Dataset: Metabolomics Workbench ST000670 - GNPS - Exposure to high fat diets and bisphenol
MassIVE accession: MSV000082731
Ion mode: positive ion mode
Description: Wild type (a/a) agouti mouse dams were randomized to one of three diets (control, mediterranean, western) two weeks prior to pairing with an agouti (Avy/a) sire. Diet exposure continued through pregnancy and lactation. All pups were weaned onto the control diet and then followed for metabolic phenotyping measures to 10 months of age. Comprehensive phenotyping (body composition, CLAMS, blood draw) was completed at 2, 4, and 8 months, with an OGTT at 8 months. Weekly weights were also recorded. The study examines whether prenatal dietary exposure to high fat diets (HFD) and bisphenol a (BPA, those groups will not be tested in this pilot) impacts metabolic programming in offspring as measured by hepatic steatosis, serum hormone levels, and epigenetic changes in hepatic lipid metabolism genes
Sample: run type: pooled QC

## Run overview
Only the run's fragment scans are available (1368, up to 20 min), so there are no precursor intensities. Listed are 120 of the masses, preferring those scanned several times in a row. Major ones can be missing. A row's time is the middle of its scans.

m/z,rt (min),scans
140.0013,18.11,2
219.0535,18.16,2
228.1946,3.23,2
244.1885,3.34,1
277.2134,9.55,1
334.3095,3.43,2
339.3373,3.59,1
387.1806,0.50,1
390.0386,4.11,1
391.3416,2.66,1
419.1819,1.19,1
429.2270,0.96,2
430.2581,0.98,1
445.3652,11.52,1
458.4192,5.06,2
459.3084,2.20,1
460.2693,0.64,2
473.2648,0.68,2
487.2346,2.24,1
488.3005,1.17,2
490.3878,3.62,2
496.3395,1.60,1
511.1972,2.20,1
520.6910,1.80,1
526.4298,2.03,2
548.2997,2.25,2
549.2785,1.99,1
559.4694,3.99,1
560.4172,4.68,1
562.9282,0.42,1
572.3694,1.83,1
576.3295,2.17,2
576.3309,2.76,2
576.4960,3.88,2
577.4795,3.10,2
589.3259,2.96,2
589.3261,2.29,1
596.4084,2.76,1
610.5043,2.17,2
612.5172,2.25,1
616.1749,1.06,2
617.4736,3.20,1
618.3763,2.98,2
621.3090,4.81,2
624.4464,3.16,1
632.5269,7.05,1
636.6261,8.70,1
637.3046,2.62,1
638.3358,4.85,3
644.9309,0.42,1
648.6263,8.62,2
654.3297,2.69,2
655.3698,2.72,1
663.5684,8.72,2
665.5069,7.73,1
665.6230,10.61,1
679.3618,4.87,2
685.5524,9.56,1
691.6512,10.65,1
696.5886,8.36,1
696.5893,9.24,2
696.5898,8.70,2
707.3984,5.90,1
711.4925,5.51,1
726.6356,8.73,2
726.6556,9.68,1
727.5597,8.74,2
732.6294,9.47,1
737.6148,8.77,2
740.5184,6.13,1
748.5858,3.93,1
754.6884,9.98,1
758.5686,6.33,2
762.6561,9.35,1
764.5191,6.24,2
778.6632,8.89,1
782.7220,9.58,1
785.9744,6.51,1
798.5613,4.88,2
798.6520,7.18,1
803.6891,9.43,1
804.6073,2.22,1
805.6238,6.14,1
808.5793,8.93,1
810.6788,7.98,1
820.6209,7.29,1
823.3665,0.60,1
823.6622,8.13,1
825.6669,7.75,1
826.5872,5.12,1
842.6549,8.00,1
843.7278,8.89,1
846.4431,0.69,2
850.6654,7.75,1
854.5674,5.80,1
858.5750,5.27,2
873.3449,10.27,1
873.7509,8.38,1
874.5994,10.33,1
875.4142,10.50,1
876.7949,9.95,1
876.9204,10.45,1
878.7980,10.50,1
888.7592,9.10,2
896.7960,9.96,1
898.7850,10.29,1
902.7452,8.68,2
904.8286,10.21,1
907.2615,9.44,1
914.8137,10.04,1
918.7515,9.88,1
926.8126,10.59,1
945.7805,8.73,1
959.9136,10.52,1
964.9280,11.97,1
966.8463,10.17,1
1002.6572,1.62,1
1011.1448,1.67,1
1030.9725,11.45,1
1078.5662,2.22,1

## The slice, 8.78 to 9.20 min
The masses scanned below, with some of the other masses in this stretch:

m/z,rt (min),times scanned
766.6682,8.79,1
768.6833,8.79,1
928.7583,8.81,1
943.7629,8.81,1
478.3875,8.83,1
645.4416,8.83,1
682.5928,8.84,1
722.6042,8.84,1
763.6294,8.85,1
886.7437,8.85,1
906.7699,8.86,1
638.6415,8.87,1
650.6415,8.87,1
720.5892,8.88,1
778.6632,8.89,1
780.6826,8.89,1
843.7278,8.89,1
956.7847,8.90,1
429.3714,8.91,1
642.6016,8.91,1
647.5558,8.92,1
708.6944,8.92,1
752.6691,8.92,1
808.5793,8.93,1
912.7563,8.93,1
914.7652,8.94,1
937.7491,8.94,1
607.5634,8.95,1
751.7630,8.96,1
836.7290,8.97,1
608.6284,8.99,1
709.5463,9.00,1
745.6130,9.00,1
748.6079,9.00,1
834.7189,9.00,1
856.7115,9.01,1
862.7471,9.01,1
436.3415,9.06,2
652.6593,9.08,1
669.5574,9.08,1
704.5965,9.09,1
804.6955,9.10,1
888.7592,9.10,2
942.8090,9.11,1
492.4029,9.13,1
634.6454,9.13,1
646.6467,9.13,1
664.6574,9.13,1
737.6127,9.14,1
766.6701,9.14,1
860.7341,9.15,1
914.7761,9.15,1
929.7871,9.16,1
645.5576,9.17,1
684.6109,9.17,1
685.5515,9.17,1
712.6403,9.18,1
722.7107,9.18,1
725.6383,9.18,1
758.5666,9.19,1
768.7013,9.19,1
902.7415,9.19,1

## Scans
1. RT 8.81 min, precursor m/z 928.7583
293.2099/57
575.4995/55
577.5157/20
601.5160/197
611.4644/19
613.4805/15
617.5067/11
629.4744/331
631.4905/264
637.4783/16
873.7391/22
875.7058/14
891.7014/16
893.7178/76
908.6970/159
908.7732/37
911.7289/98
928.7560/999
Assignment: Likely formula C57H98O8 ([M+NH4]+, ion C57H102NO8+). Confidence 0.92. Likely class: Glycerolipids.
Fragment ions:
293.2099 = C18H29O3+
601.5160 = C39H69O4+
611.4644 = C39H63O5+
613.4805 = C39H65O5+
629.4744 = C39H65O6+
631.4905 = C39H67O6+
911.7289 = C57H99O8+
928.7560 = C57H102NO8+ (precursor)

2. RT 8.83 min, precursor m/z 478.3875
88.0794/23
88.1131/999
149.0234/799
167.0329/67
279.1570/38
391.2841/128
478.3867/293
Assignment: Tentative composition C29H52NO4+. Confidence 0.83.
Fragment ions:
88.1131 = C5H14N+
149.0234 = C8H5O3+
391.2841 = C24H39O4+
478.3867 = C29H52NO4+ (precursor)

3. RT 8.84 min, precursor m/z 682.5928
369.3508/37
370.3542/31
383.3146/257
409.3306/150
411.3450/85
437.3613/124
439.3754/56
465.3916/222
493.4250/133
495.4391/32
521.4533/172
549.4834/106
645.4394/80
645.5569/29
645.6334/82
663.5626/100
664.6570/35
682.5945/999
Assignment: triacylglycerol; TG 38:1; C41H76O6; [M+NH4]+. Sum composition; the individual chains are not resolved.
Fragment ions:
369.3508 = C27H45+
383.3146 = C23H43O4+
409.3306 = C25H45O4+
411.3450 = C25H47O4+
437.3613 = C27H49O4+
465.3916 = C29H53O4+
493.4250 = C31H57O4+
495.4391 = C31H59O4+
682.5945 = C41H80NO6+ (precursor)

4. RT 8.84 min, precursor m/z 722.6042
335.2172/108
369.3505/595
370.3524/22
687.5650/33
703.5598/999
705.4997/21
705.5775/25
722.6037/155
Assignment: The ion is C47H80NO4+. A better scan would help confirm this. Some main peaks are unassigned, so the spectrum may be mixed.

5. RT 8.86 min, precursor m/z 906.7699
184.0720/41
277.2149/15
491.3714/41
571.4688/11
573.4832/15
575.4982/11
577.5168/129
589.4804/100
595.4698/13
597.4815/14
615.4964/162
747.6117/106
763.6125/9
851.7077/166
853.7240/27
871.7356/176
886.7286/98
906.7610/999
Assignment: Precursor loses H2O + NH3 to 871.7356. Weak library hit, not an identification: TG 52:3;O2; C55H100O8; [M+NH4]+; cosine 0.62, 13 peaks.

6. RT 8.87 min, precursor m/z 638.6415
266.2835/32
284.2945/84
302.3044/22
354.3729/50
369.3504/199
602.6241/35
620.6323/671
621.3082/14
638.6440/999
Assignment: The ion is C41H84NO3+. Confidence 1.00. Likely class: Sphingolipids.
Fragment ions:
266.2835 = C18H36N+
284.2945 = C18H38NO+
354.3729 = C23H48NO+
602.6241 = C41H80NO+
620.6323 = C41H82NO2+
638.6440 = C41H84NO3+ (precursor)

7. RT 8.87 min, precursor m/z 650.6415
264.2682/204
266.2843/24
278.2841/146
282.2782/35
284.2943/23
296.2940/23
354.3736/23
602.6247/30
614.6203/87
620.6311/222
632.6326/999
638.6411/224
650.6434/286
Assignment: The ion is C42H84NO3+. Confidence 1.00. Likely class: Sphingolipids.
Fragment ions:
264.2682 = C18H34N+
278.2841 = C19H36N+
614.6203 = C42H80NO+
620.6311 = C41H82NO2+
632.6326 = C42H82NO2+
650.6434 = C42H84NO3+ (precursor)

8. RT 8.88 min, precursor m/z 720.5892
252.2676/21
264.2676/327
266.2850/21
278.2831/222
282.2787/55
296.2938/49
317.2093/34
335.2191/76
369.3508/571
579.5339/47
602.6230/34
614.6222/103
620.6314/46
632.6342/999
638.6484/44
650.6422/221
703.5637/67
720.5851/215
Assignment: Tentative composition C47H78NO4+. A better scan would help confirm this.

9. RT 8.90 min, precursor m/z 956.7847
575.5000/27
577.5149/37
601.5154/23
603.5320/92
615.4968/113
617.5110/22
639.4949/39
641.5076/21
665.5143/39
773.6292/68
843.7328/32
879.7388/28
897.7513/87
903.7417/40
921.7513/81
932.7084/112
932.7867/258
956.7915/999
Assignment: Precursor loses H2O + NH3 to 921.7513.

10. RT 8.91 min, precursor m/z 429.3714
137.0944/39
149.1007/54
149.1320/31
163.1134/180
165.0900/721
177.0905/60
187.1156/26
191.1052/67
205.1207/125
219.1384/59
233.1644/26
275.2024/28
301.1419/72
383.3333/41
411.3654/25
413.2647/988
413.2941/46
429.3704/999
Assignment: The ion is C29H49O2+. A better scan would help confirm this.

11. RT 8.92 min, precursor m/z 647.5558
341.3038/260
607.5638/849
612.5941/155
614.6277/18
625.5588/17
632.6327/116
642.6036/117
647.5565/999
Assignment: Tentative composition C39H76NaO5+.
Fragment ions:
341.3038 = C21H41O3+
647.5565 = C39H76NaO5+ (precursor)

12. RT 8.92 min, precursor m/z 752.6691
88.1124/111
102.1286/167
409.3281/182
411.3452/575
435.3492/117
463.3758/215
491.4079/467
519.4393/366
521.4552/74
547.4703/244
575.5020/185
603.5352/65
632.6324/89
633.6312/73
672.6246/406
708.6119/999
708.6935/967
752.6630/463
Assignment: Fragments with one fitting formula: 102.1286 C6H16N+, 88.1124 C5H14N+.

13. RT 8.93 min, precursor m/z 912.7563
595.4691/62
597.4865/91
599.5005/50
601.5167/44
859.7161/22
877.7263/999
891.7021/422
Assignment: Likely formula C57H98O7 ([M+NH4]+, ion C57H102NO7+). Confidence 0.85. Likely class: Glycerolipids. A better scan would help confirm this.
Fragment ions:
595.4691 = C39H63O4+
597.4865 = C39H65O4+
599.5005 = C39H67O4+
601.5167 = C39H69O4+
877.7263 = C57H97O6+

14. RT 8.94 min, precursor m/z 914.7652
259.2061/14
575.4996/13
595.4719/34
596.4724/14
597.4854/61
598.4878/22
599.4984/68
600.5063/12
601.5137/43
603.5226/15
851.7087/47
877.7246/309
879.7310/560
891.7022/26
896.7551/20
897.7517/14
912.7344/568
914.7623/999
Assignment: Tentative composition C57H102NO7+. The selected precursor is its M+2 isotope peak. Confidence 0.65.

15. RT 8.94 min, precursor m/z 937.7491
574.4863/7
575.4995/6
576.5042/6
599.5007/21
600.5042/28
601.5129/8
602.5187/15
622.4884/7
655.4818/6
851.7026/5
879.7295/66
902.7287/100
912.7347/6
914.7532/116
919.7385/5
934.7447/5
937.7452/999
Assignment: Tentative composition C57H102NaO8+.
Fragment ions:
575.4995 = C35H68NaO4+
914.7532 = C57H102O8+•
919.7385 = C57H100NaO7+
937.7452 = C57H102NaO8+ (precursor)

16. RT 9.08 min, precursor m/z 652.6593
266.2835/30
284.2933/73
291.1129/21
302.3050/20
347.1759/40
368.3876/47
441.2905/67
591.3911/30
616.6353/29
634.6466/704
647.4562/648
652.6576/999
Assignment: Likely formula C42H85NO3 ([M+H]+, ion C42H86NO3+). Confidence 0.88. Likely class: Sphingolipids.
Fragment ions:
266.2835 = C18H36N+
284.2933 = C18H38NO+
368.3876 = C24H50NO+
634.6466 = C42H84NO2+
652.6576 = C42H86NO3+ (precursor)

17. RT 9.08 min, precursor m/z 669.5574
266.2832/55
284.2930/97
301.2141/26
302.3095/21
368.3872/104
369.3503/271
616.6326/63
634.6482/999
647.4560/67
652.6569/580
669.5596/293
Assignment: Tentative composition C45H74NaO2+. This ion alone may not settle the call. Some main peaks are unassigned, so the spectrum may be mixed.

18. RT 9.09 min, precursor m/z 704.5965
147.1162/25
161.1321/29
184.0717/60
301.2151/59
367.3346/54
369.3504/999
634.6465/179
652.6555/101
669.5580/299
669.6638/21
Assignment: [M+NH4]+ of CE 20:5;O, C47H74O3. Confidence 0.92.
Fragment ions:
301.2151 = C20H29O2+
367.3346 = C27H43+
369.3504 = C27H45+
669.5580 = C47H73O2+

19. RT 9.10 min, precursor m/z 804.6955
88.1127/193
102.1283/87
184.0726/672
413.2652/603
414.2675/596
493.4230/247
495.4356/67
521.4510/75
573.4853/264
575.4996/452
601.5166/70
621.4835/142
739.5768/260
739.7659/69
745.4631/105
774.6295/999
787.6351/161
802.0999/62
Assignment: Fragments with one fitting formula: 102.1283 C6H16N+, 88.1127 C5H14N+.

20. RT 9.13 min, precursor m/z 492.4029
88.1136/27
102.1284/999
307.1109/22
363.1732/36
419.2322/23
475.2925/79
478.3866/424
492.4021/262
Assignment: Tentative composition C30H54NO4+. Confidence 0.50.
Fragment ions:
102.1284 = C6H16N+
478.3866 = C29H52NO4+
492.4021 = C30H54NO4+ (precursor)

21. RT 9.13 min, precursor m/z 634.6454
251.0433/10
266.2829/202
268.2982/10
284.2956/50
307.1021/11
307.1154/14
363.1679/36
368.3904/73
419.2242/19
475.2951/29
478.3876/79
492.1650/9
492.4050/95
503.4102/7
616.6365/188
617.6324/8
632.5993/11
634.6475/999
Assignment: Comes out with scan 16, and the two masses fit one molecule, C42H85NO3, as [M+H]+ there and [M+H-H2O]+ here. So this ion is probably C42H84NO2+.
Fragment ions:
266.2829 = C18H36N+
284.2956 = C18H38NO+
368.3904 = C24H50NO+
616.6365 = C42H82NO+
634.6475 = C42H84NO2+ (precursor)

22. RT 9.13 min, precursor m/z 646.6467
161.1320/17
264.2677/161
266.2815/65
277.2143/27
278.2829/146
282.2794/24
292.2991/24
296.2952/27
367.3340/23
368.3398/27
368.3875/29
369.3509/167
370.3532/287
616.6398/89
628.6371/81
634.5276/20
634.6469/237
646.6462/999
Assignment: Tentative composition C43H84NO2+. Confidence 0.77.
Fragment ions:
161.1320 = C12H17+
264.2677 = C18H34N+
278.2829 = C19H36N+
282.2794 = C18H36NO+
292.2991 = C20H38N+
296.2952 = C19H38NO+
368.3875 = C24H50NO+
616.6398 = C42H82NO+
628.6371 = C43H82NO+
646.6462 = C43H84NO2+ (precursor)

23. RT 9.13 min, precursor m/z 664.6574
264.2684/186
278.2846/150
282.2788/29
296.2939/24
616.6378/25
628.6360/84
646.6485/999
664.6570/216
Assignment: Likely formula C43H85NO3 ([M+H]+, ion C43H86NO3+). Confidence 0.99. Likely class: Sphingolipids.
Fragment ions:
264.2684 = C18H34N+
278.2846 = C19H36N+
628.6360 = C43H82NO+
646.6485 = C43H84NO2+
664.6570 = C43H86NO3+ (precursor)

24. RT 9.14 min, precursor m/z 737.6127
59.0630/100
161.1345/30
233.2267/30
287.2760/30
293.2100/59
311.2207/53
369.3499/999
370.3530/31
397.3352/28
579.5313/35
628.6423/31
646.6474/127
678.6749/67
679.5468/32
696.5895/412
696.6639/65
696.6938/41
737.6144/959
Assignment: Tentative composition C47H81N2O4+. This ion alone may not settle the call. Confidence 0.53.
Fragment ions:
293.2100 = C18H29O3+
311.2207 = C18H31O4+
696.5895 = C45H78NO4+
737.6144 = C47H81N2O4+ (precursor)

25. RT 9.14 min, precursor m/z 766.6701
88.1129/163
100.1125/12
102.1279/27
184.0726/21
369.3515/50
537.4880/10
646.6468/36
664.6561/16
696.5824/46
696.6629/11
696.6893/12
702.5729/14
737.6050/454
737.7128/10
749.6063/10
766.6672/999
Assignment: Fragments with one fitting formula: 102.1279 C6H16N+, 88.1129 C5H14N+.

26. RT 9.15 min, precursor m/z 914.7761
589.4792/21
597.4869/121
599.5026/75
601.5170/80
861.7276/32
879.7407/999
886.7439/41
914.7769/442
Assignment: Tentative composition C57H104NO7+.
Fragment ions:
597.4869 = C39H65O4+
599.5026 = C39H67O4+
601.5170 = C39H69O4+
879.7407 = C57H99O6+
914.7769 = C57H104NO7+ (precursor)

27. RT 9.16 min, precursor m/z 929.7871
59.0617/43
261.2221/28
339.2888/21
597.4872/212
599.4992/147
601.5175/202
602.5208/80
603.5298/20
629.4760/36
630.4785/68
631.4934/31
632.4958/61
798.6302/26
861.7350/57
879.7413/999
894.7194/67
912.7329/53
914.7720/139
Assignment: Tentative composition C57H105N2O7+. This ion alone may not settle the call.

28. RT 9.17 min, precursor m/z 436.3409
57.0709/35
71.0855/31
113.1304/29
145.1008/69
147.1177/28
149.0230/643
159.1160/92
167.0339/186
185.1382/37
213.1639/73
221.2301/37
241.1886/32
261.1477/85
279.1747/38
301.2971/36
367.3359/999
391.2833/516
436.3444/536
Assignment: Tentative composition C26H46NO4+. Confidence 0.52. Likely class: Benzene and substituted derivatives.
Structure candidates for C26H42O4 [M+NH4]+, most likely first:
Dinonyl phthalate, CCCCCCCCCOC(=O)c1ccccc1C(=O)OCCCCCCCCC (15%)
Octyl decyl phthalate, CCCCCCCCCCOC(=O)c1ccccc1C(=O)OCCCCCCCC (5%)
bis(2-ethylheptyl) benzene-1,2-dicarboxylate, CCCCCC(CC)COC(=O)c1ccccc1C(=O)OCC(CC)CCCCC (4%)
2-octadecoxycarbonylbenzoic acid, CCCCCCCCCCCCCCCCCCOC(=O)c1ccccc1C(=O)O (3%)
not listed (73%)
Fragment ions:
145.1008 = C11H13+
149.0230 = C8H5O3+
159.1160 = C12H15+
167.0339 = C8H7O4+
213.1639 = C16H21+
391.2833 = C24H39O4+
436.3444 = C26H46NO4+ (precursor)

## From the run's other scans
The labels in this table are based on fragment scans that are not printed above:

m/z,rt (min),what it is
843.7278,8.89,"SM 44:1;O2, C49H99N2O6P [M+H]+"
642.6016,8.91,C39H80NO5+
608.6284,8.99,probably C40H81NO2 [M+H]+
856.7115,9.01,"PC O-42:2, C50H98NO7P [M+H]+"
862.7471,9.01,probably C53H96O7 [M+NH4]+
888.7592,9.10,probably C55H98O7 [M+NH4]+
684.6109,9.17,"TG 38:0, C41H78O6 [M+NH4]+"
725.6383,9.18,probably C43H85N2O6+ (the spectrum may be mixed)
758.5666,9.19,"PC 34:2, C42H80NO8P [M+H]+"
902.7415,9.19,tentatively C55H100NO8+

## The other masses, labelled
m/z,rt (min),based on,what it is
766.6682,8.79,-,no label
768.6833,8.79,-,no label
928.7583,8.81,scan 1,probably C57H98O8 [M+NH4]+
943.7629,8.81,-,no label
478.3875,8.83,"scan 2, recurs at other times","tentatively C29H52NO4+ (perhaps background, or a peak's tail)"
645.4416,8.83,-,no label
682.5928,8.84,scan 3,"TG 38:1, C41H76O6 [M+NH4]+"
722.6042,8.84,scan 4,probably C47H80NO4+ (the spectrum may be mixed)
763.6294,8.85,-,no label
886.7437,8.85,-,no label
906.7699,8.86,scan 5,no label
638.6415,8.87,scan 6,C41H84NO3+
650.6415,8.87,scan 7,C42H84NO3+
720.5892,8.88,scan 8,tentatively C47H78NO4+
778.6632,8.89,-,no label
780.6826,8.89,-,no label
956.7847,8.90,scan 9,no label
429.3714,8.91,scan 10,probably C29H49O2+
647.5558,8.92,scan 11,tentatively C39H76NaO5+
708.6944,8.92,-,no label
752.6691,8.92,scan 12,no label
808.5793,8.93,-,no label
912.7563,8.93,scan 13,probably C57H98O7 [M+NH4]+
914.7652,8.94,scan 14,perhaps an isotope peak of C57H102NO7+
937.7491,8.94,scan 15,tentatively C57H102NaO8+
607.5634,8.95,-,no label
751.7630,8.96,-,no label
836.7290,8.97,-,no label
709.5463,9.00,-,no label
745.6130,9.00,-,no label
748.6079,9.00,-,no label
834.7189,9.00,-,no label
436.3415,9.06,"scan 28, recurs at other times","tentatively C26H46NO4+ (perhaps background, or a peak's tail)"
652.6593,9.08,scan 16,probably C42H85NO3 [M+H]+
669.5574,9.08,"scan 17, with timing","tentatively C45H74NaO2+ (the spectrum may be mixed), though it may just be [M+H-H2O]+ of the molecule that gives 704.5965 (CE 20:5;O)"
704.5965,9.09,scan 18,"CE 20:5;O, C47H74O3 [M+NH4]+"
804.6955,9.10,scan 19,no label
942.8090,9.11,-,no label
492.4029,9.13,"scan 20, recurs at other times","tentatively C30H54NO4+ (perhaps background, or a peak's tail)"
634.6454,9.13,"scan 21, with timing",probably [M+H-H2O]+ of the molecule that gives 652.6593 (C42H85NO3)
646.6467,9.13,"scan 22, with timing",probably [M+H-H2O]+ of the molecule that gives 664.6574 (C43H85NO3)
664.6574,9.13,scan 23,probably C43H85NO3 [M+H]+
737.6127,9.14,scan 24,tentatively C47H81N2O4+
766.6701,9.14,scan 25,no label
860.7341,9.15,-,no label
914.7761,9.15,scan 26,tentatively C57H104NO7+
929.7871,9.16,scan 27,tentatively C57H105N2O7+
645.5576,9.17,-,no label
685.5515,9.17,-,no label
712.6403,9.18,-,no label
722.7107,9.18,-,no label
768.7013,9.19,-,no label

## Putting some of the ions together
- At 9.08 min, 2 masses probably come from one molecule, C42H85NO3: 652.6593 [M+H]+ and 634.6454 [M+H-H2O]+.
- At 9.13 min, 2 masses probably come from one molecule, C43H85NO3: 664.6574 [M+H]+ and 646.6467 [M+H-H2O]+.